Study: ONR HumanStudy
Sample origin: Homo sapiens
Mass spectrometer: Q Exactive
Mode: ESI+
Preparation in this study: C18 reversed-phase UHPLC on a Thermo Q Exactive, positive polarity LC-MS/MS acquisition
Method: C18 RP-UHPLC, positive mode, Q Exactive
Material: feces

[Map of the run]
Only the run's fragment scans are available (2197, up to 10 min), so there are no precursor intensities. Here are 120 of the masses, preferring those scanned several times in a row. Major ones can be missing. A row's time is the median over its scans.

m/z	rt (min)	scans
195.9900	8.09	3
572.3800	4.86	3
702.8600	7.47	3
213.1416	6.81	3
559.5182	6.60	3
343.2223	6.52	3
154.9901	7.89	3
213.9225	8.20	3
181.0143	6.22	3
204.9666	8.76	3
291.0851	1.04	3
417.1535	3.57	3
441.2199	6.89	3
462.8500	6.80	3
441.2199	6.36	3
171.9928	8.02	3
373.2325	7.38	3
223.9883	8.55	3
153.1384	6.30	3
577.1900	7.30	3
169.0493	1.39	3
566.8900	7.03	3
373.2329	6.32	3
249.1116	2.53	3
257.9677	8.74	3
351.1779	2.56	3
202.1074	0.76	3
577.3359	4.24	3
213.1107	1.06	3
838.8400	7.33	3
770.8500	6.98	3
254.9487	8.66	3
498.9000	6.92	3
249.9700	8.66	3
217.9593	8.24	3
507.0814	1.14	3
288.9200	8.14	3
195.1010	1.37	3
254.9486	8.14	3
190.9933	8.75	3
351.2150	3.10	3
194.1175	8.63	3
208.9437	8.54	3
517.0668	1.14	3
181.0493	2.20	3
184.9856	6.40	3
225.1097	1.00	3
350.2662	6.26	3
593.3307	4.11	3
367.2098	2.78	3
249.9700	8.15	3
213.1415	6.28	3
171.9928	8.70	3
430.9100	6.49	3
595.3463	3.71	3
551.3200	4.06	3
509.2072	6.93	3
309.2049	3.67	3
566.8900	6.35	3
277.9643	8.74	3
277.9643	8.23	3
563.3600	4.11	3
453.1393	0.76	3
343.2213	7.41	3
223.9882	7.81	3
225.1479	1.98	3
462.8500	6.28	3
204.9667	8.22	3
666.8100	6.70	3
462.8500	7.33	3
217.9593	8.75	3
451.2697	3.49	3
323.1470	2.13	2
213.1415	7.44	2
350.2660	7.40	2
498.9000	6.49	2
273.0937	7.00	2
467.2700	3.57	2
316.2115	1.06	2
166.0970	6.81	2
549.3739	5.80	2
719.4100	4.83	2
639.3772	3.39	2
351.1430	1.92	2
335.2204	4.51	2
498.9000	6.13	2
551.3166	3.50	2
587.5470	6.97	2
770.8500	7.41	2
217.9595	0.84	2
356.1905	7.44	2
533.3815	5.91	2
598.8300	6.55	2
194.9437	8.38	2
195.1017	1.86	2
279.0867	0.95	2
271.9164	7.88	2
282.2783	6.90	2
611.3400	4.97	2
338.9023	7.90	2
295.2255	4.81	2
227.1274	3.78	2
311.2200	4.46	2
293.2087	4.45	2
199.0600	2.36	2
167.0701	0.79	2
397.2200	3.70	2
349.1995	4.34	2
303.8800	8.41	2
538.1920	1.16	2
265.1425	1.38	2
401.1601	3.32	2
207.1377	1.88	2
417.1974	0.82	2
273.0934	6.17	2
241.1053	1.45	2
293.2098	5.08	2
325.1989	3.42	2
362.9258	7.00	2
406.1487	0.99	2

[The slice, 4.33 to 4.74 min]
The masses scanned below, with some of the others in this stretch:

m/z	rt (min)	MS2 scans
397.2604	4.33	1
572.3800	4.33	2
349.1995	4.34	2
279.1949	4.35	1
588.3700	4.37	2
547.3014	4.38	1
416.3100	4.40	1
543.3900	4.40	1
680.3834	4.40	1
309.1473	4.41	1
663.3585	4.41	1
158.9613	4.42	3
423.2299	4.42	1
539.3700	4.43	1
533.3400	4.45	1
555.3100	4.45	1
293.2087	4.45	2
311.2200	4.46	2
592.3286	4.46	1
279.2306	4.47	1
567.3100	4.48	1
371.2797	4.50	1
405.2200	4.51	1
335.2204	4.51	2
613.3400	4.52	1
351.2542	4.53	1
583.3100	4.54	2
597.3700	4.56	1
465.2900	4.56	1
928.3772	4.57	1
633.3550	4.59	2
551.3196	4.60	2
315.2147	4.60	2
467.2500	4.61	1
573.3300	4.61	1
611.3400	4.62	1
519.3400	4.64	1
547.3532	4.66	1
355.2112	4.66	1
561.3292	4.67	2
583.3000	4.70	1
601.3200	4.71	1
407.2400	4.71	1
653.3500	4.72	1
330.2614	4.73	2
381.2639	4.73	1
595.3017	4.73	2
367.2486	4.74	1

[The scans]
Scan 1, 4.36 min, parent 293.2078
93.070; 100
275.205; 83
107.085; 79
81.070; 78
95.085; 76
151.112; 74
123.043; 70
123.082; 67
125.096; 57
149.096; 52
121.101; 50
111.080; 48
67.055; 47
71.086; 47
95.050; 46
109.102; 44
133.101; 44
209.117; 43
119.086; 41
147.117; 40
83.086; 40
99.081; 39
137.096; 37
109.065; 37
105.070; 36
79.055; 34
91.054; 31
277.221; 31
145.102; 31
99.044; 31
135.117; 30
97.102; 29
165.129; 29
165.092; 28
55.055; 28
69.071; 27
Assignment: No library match. No confident formula. By mass alone: 109.102 C8H13+, 99.081 C6H11O+, 97.102 C7H13+, 95.085 C7H11+, 93.070 C7H9+, 91.054 C7H7+, 83.086 C6H11+, 81.070 C6H9+, 79.055 C6H7+, 71.086 C5H11+, 69.071 C5H9+, 67.055 C5H7+, 55.055 C4H7+. Possible markers: 91.054 (benzyl or tropylium).

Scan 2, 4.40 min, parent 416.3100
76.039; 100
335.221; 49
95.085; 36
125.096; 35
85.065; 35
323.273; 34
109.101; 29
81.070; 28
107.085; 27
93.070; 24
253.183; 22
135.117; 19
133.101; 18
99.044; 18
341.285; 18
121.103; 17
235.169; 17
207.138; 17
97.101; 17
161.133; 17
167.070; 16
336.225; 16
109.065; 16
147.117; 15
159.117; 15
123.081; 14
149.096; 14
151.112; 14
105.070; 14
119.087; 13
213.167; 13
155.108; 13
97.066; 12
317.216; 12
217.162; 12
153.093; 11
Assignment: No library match. No confident formula. By mass alone: 161.133 C12H17+, 159.117 C12H15+, 147.117 C11H15+, 135.117 C10H15+, 133.101 C10H13+, 109.101 C8H13+, 107.085 C8H11+, 105.070 C8H9+, 97.101 C7H13+, 97.066 C6H9O+, 95.085 C7H11+, 93.070 C7H9+, 81.070 C6H9+, 76.039 C2H6NO2+.

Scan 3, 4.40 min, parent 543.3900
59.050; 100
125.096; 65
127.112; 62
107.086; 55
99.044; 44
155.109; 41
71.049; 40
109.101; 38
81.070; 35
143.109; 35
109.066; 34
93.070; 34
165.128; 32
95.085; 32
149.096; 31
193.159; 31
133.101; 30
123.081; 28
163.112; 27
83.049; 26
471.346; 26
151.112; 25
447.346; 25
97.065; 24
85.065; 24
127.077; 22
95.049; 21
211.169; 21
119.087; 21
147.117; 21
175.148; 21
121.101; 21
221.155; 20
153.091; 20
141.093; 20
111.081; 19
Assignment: Tentative composition C30H55O8+.
Assigned peaks:
- 59.050: C3H7O+
- 71.049: C4H7O+
- 81.070: C6H9+
- 83.049: C5H7O+
- 85.065: C5H9O+
- 93.070: C7H9+
- 95.049: C6H7O+
- 95.085: C7H11+
- 97.065: C6H9O+
- 99.044: C5H7O2+
- 107.086: C8H11+
- 109.101: C8H13+
- 111.081: C7H11O+
- 121.101: C9H13+
- 127.112: C8H15O+
- 133.101: C10H13+
- 147.117: C11H15+
- 149.096: C10H13O+
- 151.112: C10H15O+
- 153.091: C9H13O2+
- 163.112: C11H15O+
- 165.128: C11H17O+
- 175.148: C13H19+
- 193.159: C13H21O+
- 211.169: C13H23O2+
- 221.155: C14H21O2+
- 447.346: C28H47O4+
- 471.346: C30H47O4+
Candidates for C30H54O8 [M+H]+, with the chance of each:
- CC(C)(O)C1CCC(C)(C2CCC(C)(C(O)CCC(O)C3(C)CCC(C4(C)CCC(C(C)(C)O)O4)O3)O2)O1 (0.07)
- CC(C)(O)C1CCC(C)(C(O)CCC(C)(O)C2CCC3OC(C4(C)CCC(C(C)(C)O)O4)CCC3(C)O2)O1 (in silico) (0.07)
- other (0.86)

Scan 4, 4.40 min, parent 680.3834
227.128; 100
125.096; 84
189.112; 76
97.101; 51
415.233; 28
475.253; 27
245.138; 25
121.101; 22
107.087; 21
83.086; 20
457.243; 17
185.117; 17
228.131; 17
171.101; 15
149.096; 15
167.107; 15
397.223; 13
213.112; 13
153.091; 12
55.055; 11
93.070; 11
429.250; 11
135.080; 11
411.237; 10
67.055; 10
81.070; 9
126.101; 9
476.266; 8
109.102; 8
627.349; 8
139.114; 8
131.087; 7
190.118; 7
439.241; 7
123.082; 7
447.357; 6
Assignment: Tentative composition C32H58NO14+.
Assigned peaks:
- 55.055: C4H7+
- 67.055: C5H7+
- 81.070: C6H9+
- 83.086: C6H11+
- 93.070: C7H9+
- 97.101: C7H13+
- 107.087: C8H11+
- 109.102: C8H13+
- 121.101: C9H13+
- 135.080: C9H11O+
- 149.096: C10H13O+
- 153.091: C9H13O2+
- 167.107: C10H15O2+
- 171.101: C9H15O3+
- 185.117: C10H17O3+
- 189.112: C9H17O4+
- 213.112: C11H17O4+
- 227.128: C12H19O4+
- 245.138: C12H21O5+
- 397.223: C21H33O7+
- 411.237: C22H35O7+
- 415.233: C21H35O8+
- 429.250: C22H37O8+
- 457.243: C23H37O9+
- 475.253: C23H39O10+

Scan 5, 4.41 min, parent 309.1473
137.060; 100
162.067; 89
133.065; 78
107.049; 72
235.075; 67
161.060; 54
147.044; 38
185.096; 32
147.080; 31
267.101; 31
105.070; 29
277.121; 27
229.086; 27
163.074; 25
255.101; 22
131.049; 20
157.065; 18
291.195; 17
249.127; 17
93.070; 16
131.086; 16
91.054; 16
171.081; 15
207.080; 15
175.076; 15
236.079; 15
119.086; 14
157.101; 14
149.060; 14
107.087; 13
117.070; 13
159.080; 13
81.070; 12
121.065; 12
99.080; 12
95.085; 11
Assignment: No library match. Formula candidates: C20H21O3+, score 0.64. Assuming C20H21O3+: fragment formulas: 277.121 C19H17O2+, 267.101 C17H15O3+, 255.101 C16H15O3+, 249.127 C18H17O+, 235.075 C16H11O2+, 229.086 C14H13O3+, 207.080 C15H11O+, 185.096 C13H13O+, 175.076 C11H11O2+, 171.081 C12H11O+, 163.074 C10H11O2+, 161.060 C10H9O2+, 159.080 C11H11O+, 157.101 C12H13+, 157.065 C11H9O+, 149.060 C9H9O2+, 147.080 C10H11O+, 147.044 C9H7O2+, 137.060 C8H9O2+, 133.065 C9H9O+, 131.086 C10H11+, 131.049 C9H7O+, 121.065 C8H9O+, 119.086 C9H11+, 117.070 C9H9+, 107.087 C8H11+, 107.049 C7H7O+, 105.070 C8H9+, 99.080 C6H11O+, 95.085 C7H11+, 93.070 C7H9+, 91.054 C7H7+, 81.070 C6H9+. Mass differences fit CH4O to 277.121, C3H6 to 267.101, C2H4O2 to 249.127.

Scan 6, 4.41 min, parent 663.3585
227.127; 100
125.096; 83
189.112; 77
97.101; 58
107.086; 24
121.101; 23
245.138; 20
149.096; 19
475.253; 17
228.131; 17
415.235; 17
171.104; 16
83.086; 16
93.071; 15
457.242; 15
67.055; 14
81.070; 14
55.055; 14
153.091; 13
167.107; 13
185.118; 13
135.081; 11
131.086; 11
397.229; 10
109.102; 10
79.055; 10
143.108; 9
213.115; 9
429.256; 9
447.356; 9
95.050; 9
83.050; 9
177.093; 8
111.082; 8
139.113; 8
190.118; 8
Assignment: Likely formula C32H54O14 ([M+H]+, ion C32H55O14+).
Assigned peaks:
- 55.055: C4H7+
- 67.055: C5H7+
- 79.055: C6H7+
- 81.070: C6H9+
- 83.050: C5H7O+
- 83.086: C6H11+
- 93.071: C7H9+
- 95.050: C6H7O+
- 97.101: C7H13+
- 107.086: C8H11+
- 109.102: C8H13+
- 111.082: C7H11O+
- 121.101: C9H13+
- 131.086: C10H11+
- 135.081: C9H11O+
- 149.096: C10H13O+
- 153.091: C9H13O2+
- 167.107: C10H15O2+
- 185.118: C10H17O3+
- 189.112: C9H17O4+
- 227.127: C12H19O4+
- 245.138: C12H21O5+
- 415.235: C21H35O8+
- 457.242: C23H37O9+
- 475.253: C23H39O10+

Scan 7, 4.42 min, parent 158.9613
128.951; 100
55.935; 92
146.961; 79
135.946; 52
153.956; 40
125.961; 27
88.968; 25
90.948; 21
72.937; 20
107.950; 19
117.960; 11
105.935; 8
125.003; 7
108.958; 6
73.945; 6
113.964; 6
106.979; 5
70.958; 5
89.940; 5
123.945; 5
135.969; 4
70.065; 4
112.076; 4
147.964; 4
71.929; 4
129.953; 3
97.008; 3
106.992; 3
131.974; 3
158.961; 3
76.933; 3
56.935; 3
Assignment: Likely salt cluster ion.

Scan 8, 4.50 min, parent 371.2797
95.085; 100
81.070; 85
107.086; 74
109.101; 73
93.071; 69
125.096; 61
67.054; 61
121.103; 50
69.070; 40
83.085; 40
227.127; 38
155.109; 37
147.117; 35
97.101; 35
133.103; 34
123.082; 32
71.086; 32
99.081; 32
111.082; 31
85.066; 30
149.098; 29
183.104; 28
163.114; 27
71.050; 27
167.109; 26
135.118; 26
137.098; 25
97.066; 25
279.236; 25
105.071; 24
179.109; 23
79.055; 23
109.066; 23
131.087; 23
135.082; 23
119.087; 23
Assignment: Composition C21H39O5+; not identified further.
Assigned peaks:
- 67.054: C5H7+
- 69.070: C5H9+
- 71.050: C4H7O+
- 71.086: C5H11+
- 79.055: C6H7+
- 81.070: C6H9+
- 83.085: C6H11+
- 85.066: C5H9O+
- 93.071: C7H9+
- 95.085: C7H11+
- 97.066: C6H9O+
- 97.101: C7H13+
- 99.081: C6H11O+
- 105.071: C8H9+
- 107.086: C8H11+
- 109.066: C7H9O+
- 109.101: C8H13+
- 111.082: C7H11O+
- 147.117: C11H15+
- 227.127: C12H19O4+

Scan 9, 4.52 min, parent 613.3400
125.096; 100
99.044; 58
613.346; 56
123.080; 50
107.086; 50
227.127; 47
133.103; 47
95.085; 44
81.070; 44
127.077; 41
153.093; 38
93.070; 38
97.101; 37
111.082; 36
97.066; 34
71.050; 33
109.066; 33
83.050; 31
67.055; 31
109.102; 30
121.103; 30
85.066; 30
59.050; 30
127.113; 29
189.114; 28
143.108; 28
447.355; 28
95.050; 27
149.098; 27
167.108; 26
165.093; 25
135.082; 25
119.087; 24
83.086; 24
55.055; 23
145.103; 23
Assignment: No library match. No confident formula. By mass alone: 119.087 C9H11+, 111.082 C7H11O+, 109.102 C8H13+, 109.066 C7H9O+, 107.086 C8H11+, 97.101 C7H13+, 97.066 C6H9O+, 95.085 C7H11+, 95.050 C6H7O+, 93.070 C7H9+, 85.066 C5H9O+, 83.086 C6H11+, 83.050 C5H7O+, 81.070 C6H9+, 71.050 C4H7O+, 67.055 C5H7+, 59.050 C3H7O+, 55.055 C4H7+.

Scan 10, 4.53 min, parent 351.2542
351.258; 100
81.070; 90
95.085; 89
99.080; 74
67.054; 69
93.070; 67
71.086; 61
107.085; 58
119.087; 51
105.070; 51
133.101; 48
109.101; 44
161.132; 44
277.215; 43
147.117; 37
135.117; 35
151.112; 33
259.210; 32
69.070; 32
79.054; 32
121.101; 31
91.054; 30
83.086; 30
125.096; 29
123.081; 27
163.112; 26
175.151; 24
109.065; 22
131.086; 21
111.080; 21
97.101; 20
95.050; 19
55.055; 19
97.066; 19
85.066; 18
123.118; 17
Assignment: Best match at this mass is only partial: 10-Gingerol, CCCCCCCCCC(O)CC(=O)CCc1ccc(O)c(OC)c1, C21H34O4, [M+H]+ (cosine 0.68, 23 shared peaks). Formula candidates: C21H35O4+, score 0.45. By mass alone: 161.132 C12H17+, 147.117 C11H15+, 135.117 C10H15+, 133.101 C10H13+, 131.086 C10H11+, 121.101 C9H13+, 109.101 C8H13+, 107.085 C8H11+, 105.070 C8H9+, 97.101 C7H13+, 97.066 C6H9O+, 95.085 C7H11+, 95.050 C6H7O+, 93.070 C7H9+, 91.054 C7H7+, 85.066 C5H9O+, 83.086 C6H11+, 81.070 C6H9+, 79.054 C6H7+, 71.086 C5H11+, 69.070 C5H9+, 67.054 C5H7+, 55.055 C4H7+. Possible markers: 91.054 (benzyl or tropylium).

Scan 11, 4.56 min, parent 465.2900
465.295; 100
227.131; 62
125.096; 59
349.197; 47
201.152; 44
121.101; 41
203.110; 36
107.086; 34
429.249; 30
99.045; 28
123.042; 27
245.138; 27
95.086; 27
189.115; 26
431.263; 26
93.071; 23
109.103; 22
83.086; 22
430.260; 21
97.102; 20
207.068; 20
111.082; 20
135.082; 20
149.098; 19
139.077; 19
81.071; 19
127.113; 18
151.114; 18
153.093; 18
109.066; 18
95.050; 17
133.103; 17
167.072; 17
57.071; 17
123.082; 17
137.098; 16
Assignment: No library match. No confident formula. By mass alone: 121.101 C9H13+, 109.066 C7H9O+, 107.086 C8H11+, 99.045 C5H7O2+, 97.102 C7H13+, 95.086 C7H11+, 95.050 C6H7O+, 93.071 C7H9+, 83.086 C6H11+, 81.071 C6H9+, 57.071 C4H9+.

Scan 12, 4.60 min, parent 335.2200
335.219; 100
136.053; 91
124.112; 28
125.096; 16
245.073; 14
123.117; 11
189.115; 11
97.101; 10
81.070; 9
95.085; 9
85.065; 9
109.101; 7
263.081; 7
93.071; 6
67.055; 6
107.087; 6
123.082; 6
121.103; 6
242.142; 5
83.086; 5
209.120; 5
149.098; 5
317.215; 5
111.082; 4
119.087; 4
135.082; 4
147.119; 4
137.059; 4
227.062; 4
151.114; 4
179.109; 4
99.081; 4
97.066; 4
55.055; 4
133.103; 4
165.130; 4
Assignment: Composition C20H31O4+; not identified further. A better scan would help confirm this.
Assigned peaks:
- 55.055: C4H7+
- 67.055: C5H7+
- 81.070: C6H9+
- 83.086: C6H11+
- 85.065: C5H9O+
- 93.071: C7H9+
- 95.085: C7H11+
- 97.066: C6H9O+
- 97.101: C7H13+
- 99.081: C6H11O+
- 107.087: C8H11+
- 109.101: C8H13+
- 123.117: C9H15+
- 335.219: C20H31O4+ precursor

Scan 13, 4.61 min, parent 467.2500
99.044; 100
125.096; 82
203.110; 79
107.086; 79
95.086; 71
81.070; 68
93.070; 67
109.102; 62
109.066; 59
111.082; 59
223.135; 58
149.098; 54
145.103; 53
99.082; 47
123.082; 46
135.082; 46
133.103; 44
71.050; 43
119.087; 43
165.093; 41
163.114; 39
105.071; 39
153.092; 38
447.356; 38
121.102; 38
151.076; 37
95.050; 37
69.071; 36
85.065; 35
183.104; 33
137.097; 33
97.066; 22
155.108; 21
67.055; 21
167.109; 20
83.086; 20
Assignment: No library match. No confident formula. By mass alone: 137.097 C9H13O+, 121.102 C9H13+, 111.082 C7H11O+, 107.086 C8H11+, 105.071 C8H9+, 99.082 C6H11O+, 97.066 C6H9O+, 95.086 C7H11+, 95.050 C6H7O+, 93.070 C7H9+, 83.086 C6H11+, 81.070 C6H9+, 71.050 C4H7O+, 69.071 C5H9+, 67.055 C5H7+.

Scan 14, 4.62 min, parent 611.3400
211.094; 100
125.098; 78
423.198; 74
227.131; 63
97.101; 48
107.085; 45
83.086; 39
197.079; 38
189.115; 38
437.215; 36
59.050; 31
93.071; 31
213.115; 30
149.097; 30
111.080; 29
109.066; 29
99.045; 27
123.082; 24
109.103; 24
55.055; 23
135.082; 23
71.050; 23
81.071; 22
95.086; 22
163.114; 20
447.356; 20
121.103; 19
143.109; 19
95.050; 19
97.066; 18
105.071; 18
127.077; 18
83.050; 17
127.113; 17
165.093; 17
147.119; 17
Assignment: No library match. No confident formula. By mass alone: 109.066 C7H9O+, 107.085 C8H11+, 99.045 C5H7O2+, 97.101 C7H13+, 97.066 C6H9O+, 95.086 C7H11+, 95.050 C6H7O+, 93.071 C7H9+, 83.086 C6H11+, 83.050 C5H7O+, 81.071 C6H9+, 71.050 C4H7O+, 59.050 C3H7O+, 55.055 C4H7+.

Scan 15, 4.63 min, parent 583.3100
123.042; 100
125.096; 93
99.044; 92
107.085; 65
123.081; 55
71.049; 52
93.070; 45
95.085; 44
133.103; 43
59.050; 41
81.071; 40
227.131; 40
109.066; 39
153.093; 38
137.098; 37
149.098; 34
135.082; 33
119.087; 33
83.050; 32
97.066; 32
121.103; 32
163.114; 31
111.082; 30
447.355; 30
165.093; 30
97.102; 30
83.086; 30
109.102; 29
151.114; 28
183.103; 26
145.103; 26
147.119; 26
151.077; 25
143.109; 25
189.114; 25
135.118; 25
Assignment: Tentative composition C28H48NaO11+.
Assigned peaks:
- 59.050: C3H7O+
- 71.049: C4H7O+
- 81.071: C6H9+
- 83.050: C5H7O+
- 83.086: C6H11+
- 93.070: C7H9+
- 95.085: C7H11+
- 97.066: C6H9O+
- 97.102: C7H13+
- 99.044: C5H7O2+
- 107.085: C8H11+
- 109.066: C7H9O+
- 109.102: C8H13+
- 111.082: C7H11O+
- 123.042: C5H8NaO2+
- 189.114: C9H17O4+

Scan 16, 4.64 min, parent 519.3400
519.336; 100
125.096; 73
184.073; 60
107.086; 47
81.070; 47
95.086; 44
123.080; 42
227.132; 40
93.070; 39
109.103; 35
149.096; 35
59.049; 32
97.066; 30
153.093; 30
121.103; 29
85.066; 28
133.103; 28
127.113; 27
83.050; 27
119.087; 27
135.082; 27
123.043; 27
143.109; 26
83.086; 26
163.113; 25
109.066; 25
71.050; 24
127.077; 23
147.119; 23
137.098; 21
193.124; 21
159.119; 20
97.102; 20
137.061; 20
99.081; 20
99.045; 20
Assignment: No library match. No confident formula. By mass alone: 109.066 C7H9O+, 107.086 C8H11+, 99.081 C6H11O+, 99.045 C5H7O2+, 97.102 C7H13+, 97.066 C6H9O+, 95.086 C7H11+, 93.070 C7H9+, 85.066 C5H9O+, 83.086 C6H11+, 83.050 C5H7O+, 81.070 C6H9+, 71.050 C4H7O+, 59.049 C3H7O+.

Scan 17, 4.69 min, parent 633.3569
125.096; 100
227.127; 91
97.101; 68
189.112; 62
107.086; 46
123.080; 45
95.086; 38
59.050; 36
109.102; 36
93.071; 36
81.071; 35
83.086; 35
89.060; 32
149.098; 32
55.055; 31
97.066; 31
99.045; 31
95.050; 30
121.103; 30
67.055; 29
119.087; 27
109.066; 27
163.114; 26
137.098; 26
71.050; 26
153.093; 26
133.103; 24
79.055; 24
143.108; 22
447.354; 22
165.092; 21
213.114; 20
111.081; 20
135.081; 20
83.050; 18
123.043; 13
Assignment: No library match. Formula candidates: C42H49O5+, score 0.28. By mass alone: 135.081 C9H11O+, 119.087 C9H11+, 111.081 C7H11O+, 109.102 C8H13+, 109.066 C7H9O+, 107.086 C8H11+, 99.045 C5H7O2+, 97.101 C7H13+, 97.066 C6H9O+, 95.086 C7H11+, 95.050 C6H7O+, 93.071 C7H9+, 89.060 C4H9O2+, 83.086 C6H11+, 81.071 C6H9+, 79.055 C6H7+, 71.050 C4H7O+, 67.055 C5H7+, 59.050 C3H7O+, 55.055 C4H7+. Possible markers: 89.060 (polyethylene glycol unit).

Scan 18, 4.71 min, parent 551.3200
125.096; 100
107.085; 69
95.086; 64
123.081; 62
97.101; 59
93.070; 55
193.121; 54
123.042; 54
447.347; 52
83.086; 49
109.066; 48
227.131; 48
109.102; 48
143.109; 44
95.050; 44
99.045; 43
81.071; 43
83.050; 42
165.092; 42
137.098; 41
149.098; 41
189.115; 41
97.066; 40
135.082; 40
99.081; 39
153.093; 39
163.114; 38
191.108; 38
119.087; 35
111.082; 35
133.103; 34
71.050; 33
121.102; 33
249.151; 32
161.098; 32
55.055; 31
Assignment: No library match. No confident formula. By mass alone: 121.102 C9H13+, 111.082 C7H11O+, 109.102 C8H13+, 109.066 C7H9O+, 107.085 C8H11+, 99.081 C6H11O+, 99.045 C5H7O2+, 97.101 C7H13+, 97.066 C6H9O+, 95.086 C7H11+, 95.050 C6H7O+, 93.070 C7H9+, 83.086 C6H11+, 83.050 C5H7O+, 81.071 C6H9+, 71.050 C4H7O+, 55.055 C4H7+.

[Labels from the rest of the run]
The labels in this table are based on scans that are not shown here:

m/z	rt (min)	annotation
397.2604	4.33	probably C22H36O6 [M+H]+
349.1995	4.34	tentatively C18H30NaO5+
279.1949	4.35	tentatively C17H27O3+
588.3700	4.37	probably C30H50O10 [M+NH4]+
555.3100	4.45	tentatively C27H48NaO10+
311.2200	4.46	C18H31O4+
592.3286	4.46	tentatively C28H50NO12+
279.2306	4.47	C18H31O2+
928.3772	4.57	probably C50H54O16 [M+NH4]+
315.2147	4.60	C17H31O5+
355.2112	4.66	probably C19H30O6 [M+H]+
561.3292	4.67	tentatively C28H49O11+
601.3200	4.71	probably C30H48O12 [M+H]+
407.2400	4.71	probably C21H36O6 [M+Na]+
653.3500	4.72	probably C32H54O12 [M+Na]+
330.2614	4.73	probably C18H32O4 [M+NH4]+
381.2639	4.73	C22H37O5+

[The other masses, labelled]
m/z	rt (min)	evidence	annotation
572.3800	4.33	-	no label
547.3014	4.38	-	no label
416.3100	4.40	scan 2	no label
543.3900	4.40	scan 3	tentatively C30H55O8+
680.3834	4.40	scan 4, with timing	probably [M+NH4]+ of the molecule that gives 663.3585 (C32H54O14)
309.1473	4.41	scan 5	no label
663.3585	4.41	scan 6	probably C32H54O14 [M+H]+
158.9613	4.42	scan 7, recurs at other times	probably a salt cluster ion (perhaps background, or a peak's tail)
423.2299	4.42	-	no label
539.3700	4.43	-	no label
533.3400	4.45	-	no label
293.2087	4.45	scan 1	no label
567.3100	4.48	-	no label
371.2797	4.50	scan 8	C21H39O5+
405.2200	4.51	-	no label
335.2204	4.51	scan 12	probably C20H31O4+
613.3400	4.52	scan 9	no label
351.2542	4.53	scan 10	no label
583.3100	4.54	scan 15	tentatively C28H48NaO11+
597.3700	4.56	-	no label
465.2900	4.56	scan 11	no label
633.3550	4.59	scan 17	no label
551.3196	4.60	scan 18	no label
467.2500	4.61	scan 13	no label
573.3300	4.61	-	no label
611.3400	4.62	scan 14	no label
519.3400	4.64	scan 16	no label
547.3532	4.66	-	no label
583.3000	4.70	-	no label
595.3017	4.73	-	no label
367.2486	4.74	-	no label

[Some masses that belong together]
- At 4.41 min, 2 masses probably come from one molecule, C32H54O14: 663.3585 [M+H]+ and 680.3834 [M+NH4]+.